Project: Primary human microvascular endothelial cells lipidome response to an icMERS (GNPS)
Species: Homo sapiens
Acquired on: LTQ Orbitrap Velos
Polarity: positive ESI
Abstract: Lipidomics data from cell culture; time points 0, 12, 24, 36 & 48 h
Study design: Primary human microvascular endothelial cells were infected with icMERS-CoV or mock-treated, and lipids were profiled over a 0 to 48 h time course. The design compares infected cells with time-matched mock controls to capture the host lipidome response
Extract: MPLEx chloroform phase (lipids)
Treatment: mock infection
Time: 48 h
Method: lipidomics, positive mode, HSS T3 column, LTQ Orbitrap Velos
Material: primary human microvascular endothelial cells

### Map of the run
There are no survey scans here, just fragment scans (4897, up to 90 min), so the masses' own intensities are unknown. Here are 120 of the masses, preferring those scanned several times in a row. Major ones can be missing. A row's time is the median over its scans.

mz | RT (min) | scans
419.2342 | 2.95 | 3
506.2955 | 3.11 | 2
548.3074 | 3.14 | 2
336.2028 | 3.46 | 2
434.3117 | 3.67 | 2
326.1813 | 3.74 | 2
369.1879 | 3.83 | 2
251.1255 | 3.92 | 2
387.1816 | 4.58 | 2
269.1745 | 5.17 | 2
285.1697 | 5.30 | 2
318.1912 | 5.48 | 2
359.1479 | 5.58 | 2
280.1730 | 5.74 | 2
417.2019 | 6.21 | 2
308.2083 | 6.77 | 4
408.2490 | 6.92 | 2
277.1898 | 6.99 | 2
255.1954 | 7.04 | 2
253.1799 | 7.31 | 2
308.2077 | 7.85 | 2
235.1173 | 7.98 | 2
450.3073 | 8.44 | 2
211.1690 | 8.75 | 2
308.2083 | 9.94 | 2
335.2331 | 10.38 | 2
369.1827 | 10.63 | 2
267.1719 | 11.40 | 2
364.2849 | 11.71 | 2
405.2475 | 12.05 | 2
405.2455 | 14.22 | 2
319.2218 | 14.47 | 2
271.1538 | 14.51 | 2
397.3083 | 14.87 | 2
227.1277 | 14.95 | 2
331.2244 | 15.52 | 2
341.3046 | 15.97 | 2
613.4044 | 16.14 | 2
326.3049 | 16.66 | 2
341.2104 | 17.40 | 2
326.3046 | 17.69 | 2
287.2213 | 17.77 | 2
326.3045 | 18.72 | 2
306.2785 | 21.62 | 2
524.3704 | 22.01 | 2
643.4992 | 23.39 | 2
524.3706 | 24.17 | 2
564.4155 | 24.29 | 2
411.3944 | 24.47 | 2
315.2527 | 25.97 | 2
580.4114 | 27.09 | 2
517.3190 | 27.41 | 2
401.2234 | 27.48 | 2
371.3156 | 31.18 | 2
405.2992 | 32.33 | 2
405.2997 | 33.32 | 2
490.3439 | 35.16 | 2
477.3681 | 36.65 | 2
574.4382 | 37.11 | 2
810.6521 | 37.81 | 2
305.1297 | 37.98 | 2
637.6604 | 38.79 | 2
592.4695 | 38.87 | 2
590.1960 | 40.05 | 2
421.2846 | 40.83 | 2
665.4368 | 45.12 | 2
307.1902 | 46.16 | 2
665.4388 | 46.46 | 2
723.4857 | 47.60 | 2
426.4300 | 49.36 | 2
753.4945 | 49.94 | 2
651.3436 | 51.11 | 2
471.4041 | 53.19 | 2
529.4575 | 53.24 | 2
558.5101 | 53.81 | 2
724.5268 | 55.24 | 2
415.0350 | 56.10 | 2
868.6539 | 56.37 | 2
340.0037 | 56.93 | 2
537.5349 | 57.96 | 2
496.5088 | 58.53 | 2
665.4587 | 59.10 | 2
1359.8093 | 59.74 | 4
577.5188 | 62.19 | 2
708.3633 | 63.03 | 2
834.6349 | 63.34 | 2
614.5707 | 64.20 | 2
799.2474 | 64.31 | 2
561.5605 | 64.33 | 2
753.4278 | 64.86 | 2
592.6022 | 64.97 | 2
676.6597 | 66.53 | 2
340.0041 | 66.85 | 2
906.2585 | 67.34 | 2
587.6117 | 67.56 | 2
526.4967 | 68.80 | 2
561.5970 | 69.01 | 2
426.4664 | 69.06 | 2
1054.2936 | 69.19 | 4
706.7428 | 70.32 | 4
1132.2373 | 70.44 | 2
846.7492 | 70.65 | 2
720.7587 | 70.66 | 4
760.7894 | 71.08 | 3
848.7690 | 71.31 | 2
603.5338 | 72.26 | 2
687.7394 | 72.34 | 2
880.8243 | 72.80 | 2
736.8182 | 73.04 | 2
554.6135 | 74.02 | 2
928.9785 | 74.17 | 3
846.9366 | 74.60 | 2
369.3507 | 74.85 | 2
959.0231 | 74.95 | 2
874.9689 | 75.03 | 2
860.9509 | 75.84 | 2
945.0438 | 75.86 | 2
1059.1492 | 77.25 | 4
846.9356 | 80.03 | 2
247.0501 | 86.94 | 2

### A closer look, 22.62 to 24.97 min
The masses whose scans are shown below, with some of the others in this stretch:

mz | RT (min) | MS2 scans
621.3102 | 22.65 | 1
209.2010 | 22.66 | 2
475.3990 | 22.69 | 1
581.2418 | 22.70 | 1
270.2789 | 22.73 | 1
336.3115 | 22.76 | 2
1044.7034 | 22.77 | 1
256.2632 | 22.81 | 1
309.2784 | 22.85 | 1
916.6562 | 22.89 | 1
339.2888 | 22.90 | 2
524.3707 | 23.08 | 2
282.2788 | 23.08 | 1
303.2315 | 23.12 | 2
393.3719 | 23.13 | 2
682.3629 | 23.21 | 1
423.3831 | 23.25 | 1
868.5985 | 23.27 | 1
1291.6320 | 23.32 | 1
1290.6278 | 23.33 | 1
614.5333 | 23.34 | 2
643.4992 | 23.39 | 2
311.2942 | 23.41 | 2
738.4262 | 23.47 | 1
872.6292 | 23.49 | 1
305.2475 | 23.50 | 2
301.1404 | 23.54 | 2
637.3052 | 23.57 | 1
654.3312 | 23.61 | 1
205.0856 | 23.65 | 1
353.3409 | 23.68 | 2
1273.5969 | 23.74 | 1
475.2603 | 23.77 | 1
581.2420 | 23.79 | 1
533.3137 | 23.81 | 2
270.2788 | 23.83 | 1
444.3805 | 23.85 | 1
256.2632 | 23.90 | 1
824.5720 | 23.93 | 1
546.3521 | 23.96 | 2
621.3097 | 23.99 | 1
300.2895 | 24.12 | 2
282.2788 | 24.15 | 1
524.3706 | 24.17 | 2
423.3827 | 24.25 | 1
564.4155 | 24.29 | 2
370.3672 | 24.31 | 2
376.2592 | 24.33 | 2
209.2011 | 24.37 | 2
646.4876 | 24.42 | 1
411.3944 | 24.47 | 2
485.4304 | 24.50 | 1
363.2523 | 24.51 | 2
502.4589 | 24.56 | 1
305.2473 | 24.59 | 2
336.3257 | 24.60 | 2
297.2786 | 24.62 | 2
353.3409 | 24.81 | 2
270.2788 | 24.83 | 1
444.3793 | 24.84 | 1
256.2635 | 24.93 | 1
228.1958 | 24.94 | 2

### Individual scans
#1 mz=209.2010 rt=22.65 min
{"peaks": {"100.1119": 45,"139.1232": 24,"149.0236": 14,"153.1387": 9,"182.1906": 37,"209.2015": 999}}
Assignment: Likely formula C13H24N2 ([M+H]+, ion C13H25N2+).
Peak assignments: 100.1119 C6H14N+; 139.1232 C8H15N2+ (C5H10 lost); 153.1387 C9H17N2+ (C4H8 lost); 182.1906 C12H24N+ (HCN lost); 209.2015 C13H25N2+ (precursor)

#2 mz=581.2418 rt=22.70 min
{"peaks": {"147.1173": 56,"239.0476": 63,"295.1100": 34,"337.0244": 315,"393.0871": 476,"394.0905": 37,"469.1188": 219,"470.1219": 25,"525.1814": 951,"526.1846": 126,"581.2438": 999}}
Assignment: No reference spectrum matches. Formula candidates: C23H42NaO15+ 0.20. Mass differences fit C4H8 to 525.1814. Small ions: 147.1173 C11H15+.

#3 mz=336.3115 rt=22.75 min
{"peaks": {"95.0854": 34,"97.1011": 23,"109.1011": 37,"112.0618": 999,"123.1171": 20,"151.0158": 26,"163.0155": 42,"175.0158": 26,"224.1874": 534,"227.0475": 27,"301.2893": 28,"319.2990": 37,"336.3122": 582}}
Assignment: [M+H]+ of C19H37N5; best candidate, uncertain: CC(C)(C)CC(C)(C)Nc1ncnc(NC(C)(C)CC(C)(C)C)n1.
Chance of each structure for C19H37N5 [M+H]+: CC(C)(C)CC(C)(C)Nc1ncnc(NC(C)(C)CC(C)(C)C)n1: 53%; 2-N,4-N-bis(2-ethylhexyl)-1,3,5-triazine-2,4-diamine, CCCCC(CC)CNc1ncnc(NCC(CC)CCCC)n1: 6%; CCC(C)(C)C(C)(C)Nc1ncnc(NC(C)(C)C(C)(C)CC)n1: 4%; other: 37%
Peak assignments: 224.1874 C11H22N5+; 336.3122 C19H38N5+ (precursor)

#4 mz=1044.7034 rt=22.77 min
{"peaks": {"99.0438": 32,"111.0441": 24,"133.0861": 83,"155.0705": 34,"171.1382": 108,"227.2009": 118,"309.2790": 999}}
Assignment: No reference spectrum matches. No confident formula. Small ions: 171.1382 C10H19O2+, 133.0861 C6H13O3+.

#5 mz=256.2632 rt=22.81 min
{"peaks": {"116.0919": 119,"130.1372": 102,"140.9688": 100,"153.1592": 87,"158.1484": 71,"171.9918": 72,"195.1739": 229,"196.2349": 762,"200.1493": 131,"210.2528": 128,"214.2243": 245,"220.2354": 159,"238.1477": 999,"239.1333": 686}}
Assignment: Ion formula probably C16H34NO+. Much of the strong signal is not assigned to this ion.

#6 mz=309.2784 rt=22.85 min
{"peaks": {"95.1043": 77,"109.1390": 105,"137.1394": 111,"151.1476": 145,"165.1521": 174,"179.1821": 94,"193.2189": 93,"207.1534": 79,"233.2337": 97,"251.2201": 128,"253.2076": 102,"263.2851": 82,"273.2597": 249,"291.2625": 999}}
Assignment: Likely formula C20H36O2 ([M+H]+, ion C20H37O2+). Much of the strong signal is not assigned to this ion.

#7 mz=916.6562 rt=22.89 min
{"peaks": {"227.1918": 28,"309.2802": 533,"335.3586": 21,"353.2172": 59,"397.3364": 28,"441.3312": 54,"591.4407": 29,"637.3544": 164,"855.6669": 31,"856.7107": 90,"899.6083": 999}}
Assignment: Ion formula probably C46H94NO16+. A better scan would help confirm this. Much of the strong signal is not assigned to this ion.

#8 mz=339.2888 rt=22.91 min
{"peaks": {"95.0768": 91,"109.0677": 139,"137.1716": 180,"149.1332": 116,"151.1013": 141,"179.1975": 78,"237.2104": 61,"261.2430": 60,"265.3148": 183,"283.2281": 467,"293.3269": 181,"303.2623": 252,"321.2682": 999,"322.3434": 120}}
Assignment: Ion formula probably C21H39O3+. Much of the strong signal is not assigned to this ion.

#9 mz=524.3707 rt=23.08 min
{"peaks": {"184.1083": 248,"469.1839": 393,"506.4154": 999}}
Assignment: Ion formula probably C26H55NO7P+. A better scan would help confirm this. Much of the strong signal is not assigned to this ion.

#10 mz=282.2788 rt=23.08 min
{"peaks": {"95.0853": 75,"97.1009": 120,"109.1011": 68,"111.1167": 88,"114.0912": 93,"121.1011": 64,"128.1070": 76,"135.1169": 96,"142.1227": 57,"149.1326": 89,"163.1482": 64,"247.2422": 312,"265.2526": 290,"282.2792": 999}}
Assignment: Tentatively the lipid FA 18:1 amide (C18H35NO, [M+H]+).
Peak assignments: 95.0853 C7H11+; 97.1009 C7H13+; 109.1011 C8H13+; 111.1167 C8H15+; 114.0912 C6H12NO+; 121.1011 C9H13+; 128.1070 C7H14NO+; 135.1169 C10H15+; 142.1227 C8H16NO+; 149.1326 C11H17+; 247.2422 C18H31+ (H2O + NH3 lost); 265.2526 C18H33O+ (NH3 lost); 282.2792 C18H36NO+ (precursor)

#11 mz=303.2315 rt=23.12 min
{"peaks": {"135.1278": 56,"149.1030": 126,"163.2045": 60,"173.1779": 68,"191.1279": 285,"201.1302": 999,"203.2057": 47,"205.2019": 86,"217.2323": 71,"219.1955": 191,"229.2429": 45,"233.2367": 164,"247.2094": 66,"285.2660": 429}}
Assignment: Composition C20H31O2+; not identified further. A better scan would help confirm this. Much of the strong signal is not assigned to this ion.

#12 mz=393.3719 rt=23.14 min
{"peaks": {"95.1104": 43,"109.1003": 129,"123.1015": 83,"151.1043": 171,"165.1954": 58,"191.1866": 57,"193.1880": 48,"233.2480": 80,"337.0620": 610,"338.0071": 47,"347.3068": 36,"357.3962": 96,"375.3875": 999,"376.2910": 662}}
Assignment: Ion formula probably C26H49O2+. A better scan would help confirm this. Much of the strong signal is not assigned to this ion.

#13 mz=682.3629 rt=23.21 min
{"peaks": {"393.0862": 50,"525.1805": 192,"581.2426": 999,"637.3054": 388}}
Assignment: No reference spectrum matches. Formula candidates: C31H56NO15+ 0.65. If C31H56NO15+: fragment formulas: 637.3054 C29H49O15+, 581.2426 C25H41O15+, 525.1805 C21H33O15+, 393.0862 C11H21O15+. Mass differences fit C2H7N to 637.3054.

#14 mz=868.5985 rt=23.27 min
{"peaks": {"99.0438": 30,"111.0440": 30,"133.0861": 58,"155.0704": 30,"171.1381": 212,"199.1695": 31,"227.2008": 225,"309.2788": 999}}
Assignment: Likely formula C44H82O15 ([M+NH4]+, ion C44H86NO15+).
Chance of each structure for C44H82O15 [M+NH4]+: CCCCCCCCC=CCCCCCCCC(=O)OCCOCCOCCOCCOCCOCCOCCOCCOCCOCCOC(=O)CCCCC(=O)O (in silico): 17%; other: 83%
Peak assignments: 133.0861 C6H13O3+; 171.1381 C10H19O2+; 227.2008 C14H27O2+; 309.2788 C20H37O2+

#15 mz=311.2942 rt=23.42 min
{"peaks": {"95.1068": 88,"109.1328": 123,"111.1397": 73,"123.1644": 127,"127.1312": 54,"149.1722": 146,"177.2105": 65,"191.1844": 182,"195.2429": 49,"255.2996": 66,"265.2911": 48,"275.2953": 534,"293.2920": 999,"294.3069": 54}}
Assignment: Ion formula probably C20H39O2+. Much of the strong signal is not assigned to this ion.

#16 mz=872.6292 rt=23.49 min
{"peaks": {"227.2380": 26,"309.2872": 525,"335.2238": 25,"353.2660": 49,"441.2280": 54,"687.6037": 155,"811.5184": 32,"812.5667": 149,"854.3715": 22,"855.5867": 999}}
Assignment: Ion formula probably C44H90NO15+. A better scan would help confirm this.

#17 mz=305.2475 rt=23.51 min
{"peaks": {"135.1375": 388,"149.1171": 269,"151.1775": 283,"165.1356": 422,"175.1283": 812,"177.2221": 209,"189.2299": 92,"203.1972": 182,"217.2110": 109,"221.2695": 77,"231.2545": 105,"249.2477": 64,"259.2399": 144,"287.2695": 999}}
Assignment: Ion formula probably C20H33O2+. A better scan would help confirm this. Much of the strong signal is not assigned to this ion.

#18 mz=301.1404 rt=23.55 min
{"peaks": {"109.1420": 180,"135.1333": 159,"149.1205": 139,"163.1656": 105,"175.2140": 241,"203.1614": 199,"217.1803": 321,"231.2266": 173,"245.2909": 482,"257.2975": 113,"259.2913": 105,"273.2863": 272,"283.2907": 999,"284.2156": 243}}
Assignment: Ion formula probably C16H22NaO4+. Much of the strong signal is not assigned to this ion.

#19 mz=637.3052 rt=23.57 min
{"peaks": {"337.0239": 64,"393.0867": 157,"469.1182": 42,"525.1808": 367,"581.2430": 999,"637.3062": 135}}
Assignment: Ion formula probably C33H51O8P2+. Another ion of the same compound would help confirm this.
Peak assignments: 337.0239 C11H15O8P2+; 393.0867 C15H23O8P2+; 469.1182 C21H27O8P2+; 525.1808 C25H35O8P2+; 581.2430 C29H43O8P2+ (C4H8 lost); 637.3062 C33H51O8P2+ (precursor)

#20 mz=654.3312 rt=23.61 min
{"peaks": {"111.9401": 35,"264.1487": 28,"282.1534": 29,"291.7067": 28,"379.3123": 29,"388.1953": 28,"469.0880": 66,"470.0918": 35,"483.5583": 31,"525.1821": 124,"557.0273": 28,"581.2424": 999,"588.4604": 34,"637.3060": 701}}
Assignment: Ion formula probably C33H54NO8P2+.
Chance of each structure for C33H50O8P2 [M+NH4]+: CC(C)(C)c1ccc(OP2(=O)OCC3(CO2)COP(=O)(Oc2ccc(C(C)(C)C)cc2C(C)(C)C)OC3)c(C(C)(C)C)c1: 33%; other: 67%
Peak assignments: 525.1821 C25H35O8P2+; 581.2424 C29H43O8P2+ (C4H11N lost); 637.3060 C33H51O8P2+ (NH3 lost)

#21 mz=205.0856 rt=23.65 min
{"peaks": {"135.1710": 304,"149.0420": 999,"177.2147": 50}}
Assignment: Ion formula probably C12H13O3+. A better scan would help confirm this. Much of the strong signal is not assigned to this ion.

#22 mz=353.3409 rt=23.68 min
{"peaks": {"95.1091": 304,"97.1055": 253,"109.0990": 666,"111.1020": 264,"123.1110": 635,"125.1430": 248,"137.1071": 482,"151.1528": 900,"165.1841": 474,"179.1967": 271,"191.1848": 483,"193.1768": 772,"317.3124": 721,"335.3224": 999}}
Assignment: Composition C23H45O2+; not identified further. A better scan would help confirm this. Much of the strong signal is not assigned to this ion.

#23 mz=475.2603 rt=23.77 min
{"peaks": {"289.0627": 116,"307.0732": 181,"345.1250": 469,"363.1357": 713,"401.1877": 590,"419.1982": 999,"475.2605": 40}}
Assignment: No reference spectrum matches. Formula candidates: C27H40O5P+ 0.58. Top candidate: [M+H]+ of C27H39O5P. If C27H40O5P+: assigned product ions: 419.1982 C23H32O5P+, 401.1877 C23H30O4P+, 363.1357 C19H24O5P+, 345.1250 C19H22O4P+, 307.0732 C15H16O5P+, 289.0627 C15H14O4P+. Mass differences fit C4H8 to 419.1982.

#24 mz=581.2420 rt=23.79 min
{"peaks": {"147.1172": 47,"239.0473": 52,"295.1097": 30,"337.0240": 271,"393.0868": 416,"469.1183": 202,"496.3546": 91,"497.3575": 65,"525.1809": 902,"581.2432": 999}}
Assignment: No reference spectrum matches. Formula candidates: C23H42NaO15+ 0.11. Mass differences fit C4H8 to 525.1809. Small ions: 147.1172 C11H15+.

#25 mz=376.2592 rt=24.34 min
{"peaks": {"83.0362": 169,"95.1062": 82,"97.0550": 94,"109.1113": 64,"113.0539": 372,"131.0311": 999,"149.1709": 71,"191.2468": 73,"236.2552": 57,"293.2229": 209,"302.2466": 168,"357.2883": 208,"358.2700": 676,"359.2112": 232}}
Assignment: Ion formula probably C21H34N3O3+. A better scan would help confirm this.

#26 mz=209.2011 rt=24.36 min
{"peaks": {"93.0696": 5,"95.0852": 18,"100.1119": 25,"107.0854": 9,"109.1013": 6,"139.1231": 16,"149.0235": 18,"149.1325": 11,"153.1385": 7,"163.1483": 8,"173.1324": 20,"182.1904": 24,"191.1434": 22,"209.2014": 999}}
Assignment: Ion formula probably C13H25N2+.
Peak assignments: 93.0696 C7H9+; 95.0852 C7H11+; 100.1119 C6H14N+; 107.0854 C8H11+; 109.1013 C8H13+; 139.1231 C8H15N2+ (C5H10 lost); 149.1325 C11H17+ (C2H8N2 lost); 153.1385 C9H17N2+ (C4H8 lost); 163.1483 C12H19+ (CH6N2 lost); 182.1904 C12H24N+ (HCN lost); 209.2014 C13H25N2+ (precursor)

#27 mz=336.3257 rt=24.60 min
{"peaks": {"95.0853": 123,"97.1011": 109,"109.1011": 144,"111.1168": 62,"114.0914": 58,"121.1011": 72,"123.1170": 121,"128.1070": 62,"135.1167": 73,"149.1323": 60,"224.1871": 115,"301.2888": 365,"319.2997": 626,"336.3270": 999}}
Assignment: Composition C22H42NO+; not identified further.
Peak assignments: 95.0853 C7H11+; 97.1011 C7H13+; 109.1011 C8H13+; 111.1168 C8H15+; 114.0914 C6H12NO+; 121.1011 C9H13+; 123.1170 C9H15+; 128.1070 C7H14NO+; 135.1167 C10H15+; 149.1323 C11H17+; 301.2888 C22H37+ (H2O + NH3 lost); 319.2997 C22H39O+ (NH3 lost); 336.3270 C22H42NO+ (precursor)

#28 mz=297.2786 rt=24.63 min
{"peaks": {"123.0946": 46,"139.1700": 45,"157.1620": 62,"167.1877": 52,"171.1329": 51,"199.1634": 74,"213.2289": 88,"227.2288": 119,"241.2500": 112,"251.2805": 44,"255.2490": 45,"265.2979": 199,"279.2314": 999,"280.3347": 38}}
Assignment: Ion formula probably C19H37O2+. A better scan would help confirm this. Much of the strong signal is not assigned to this ion.

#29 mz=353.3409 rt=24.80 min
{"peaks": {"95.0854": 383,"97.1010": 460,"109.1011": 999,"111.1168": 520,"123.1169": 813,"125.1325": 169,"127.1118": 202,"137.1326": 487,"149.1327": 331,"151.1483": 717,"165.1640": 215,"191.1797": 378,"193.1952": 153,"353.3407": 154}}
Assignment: Likely formula C23H44O2 ([M+H]+, ion C23H45O2+).
Peak assignments: 95.0854 C7H11+; 97.1010 C7H13+; 109.1011 C8H13+; 111.1168 C8H15+; 123.1169 C9H15+; 125.1325 C9H17+; 127.1118 C8H15O+; 137.1326 C10H17+; 149.1327 C11H17+; 151.1483 C11H19+; 165.1640 C12H21+; 191.1797 C14H23+; 193.1952 C14H25+; 353.3407 C23H45O2+ (precursor)

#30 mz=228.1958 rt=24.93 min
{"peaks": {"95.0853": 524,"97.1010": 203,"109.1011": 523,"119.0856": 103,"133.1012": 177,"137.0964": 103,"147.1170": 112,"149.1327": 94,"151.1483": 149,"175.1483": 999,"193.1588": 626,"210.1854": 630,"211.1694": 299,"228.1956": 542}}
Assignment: Composition C13H26NO2+; not identified further.
Peak assignments: 95.0853 C7H11+; 97.1010 C7H13+; 109.1011 C8H13+; 119.0856 C9H11+; 133.1012 C10H13+; 147.1170 C11H15+; 149.1327 C11H17+; 151.1483 C11H19+ (C2H7NO2 lost); 175.1483 C13H19+ (2 H2O + NH3 lost); 193.1588 C13H21O+ (H2O + NH3 lost); 210.1854 C13H24NO+ (H2O lost); 211.1694 C13H23O2+ (NH3 lost); 228.1956 C13H26NO2+ (precursor)

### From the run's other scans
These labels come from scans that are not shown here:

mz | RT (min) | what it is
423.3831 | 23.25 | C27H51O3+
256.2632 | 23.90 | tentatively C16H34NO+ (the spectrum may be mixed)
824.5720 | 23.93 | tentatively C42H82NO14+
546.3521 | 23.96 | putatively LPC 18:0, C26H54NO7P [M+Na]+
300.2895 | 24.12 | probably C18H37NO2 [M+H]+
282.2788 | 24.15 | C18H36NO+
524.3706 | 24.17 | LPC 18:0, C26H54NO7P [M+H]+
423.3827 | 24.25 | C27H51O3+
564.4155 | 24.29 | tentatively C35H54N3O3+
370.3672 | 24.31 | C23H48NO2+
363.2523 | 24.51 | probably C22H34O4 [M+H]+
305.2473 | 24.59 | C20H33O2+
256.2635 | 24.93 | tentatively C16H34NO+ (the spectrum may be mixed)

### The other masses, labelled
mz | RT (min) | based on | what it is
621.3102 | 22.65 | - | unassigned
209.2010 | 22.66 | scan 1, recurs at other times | probably C13H24N2 [M+H]+ (perhaps background, or a peak's tail)
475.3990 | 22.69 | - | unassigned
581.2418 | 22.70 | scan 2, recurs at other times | unassigned (perhaps background, or a peak's tail)
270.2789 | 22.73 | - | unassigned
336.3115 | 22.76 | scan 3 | tentatively CC(C)(C)CC(C)(C)Nc1ncnc(NC(C)(C)CC(C)(C)C)n1, C19H37N5 [M+H]+, usually a lab contaminant
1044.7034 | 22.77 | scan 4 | unassigned
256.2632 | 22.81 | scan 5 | tentatively C16H34NO+ (the spectrum may be mixed)
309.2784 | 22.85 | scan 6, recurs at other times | probably C20H36O2 [M+H]+ (the spectrum may be mixed) (perhaps background, or a peak's tail)
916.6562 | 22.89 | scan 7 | tentatively C46H94NO16+ (the spectrum may be mixed)
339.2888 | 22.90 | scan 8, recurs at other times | tentatively C21H39O3+ (the spectrum may be mixed) (perhaps background, or a peak's tail)
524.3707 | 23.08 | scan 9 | tentatively C26H55NO7P+ (the spectrum may be mixed)
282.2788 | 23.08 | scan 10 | tentatively FA 18:1 amide, C18H35NO [M+H]+, usually a lab contaminant
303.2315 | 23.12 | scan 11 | probably C20H31O2+ (the spectrum may be mixed)
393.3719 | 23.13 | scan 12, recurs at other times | tentatively C26H49O2+ (the spectrum may be mixed) (perhaps background, or a peak's tail)
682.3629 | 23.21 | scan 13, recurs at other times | unassigned (perhaps background, or a peak's tail)
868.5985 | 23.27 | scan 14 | probably C44H82O15 [M+NH4]+
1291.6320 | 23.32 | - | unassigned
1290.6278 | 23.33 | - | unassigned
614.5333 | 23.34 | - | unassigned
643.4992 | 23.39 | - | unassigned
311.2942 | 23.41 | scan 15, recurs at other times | tentatively C20H39O2+ (the spectrum may be mixed) (perhaps background, or a peak's tail)
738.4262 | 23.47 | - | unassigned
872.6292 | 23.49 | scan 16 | tentatively C44H90NO15+
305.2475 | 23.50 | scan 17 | tentatively C20H33O2+ (the spectrum may be mixed)
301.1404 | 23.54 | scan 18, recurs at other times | tentatively C16H22NaO4+ (the spectrum may be mixed) (perhaps background, or a peak's tail)
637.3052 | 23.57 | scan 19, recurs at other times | tentatively C33H51O8P2+ (perhaps background, or a peak's tail)
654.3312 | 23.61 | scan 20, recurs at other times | tentatively C33H54NO8P2+ (perhaps background, or a peak's tail)
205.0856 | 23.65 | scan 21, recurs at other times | tentatively C12H13O3+ (the spectrum may be mixed) (perhaps background, or a peak's tail)
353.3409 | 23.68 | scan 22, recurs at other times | probably C23H45O2+ (the spectrum may be mixed) (perhaps background, or a peak's tail)
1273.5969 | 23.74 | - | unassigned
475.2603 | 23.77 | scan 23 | unassigned
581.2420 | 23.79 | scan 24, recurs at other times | unassigned (perhaps background, or a peak's tail)
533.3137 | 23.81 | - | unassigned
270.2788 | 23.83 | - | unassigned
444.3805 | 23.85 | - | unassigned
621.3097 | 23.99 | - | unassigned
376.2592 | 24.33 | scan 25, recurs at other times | tentatively C21H34N3O3+ (perhaps background, or a peak's tail)
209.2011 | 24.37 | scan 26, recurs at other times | tentatively C13H25N2+ (perhaps background, or a peak's tail)
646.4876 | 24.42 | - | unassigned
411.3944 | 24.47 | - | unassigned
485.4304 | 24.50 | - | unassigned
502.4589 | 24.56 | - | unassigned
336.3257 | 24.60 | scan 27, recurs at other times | C22H42NO+ (perhaps background, or a peak's tail)
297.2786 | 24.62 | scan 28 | tentatively C19H37O2+ (the spectrum may be mixed)
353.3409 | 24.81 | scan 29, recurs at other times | probably C23H44O2 [M+H]+ (perhaps background, or a peak's tail)
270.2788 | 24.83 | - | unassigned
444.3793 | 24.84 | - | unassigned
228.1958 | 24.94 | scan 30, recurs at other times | C13H26NO2+ (perhaps background, or a peak's tail)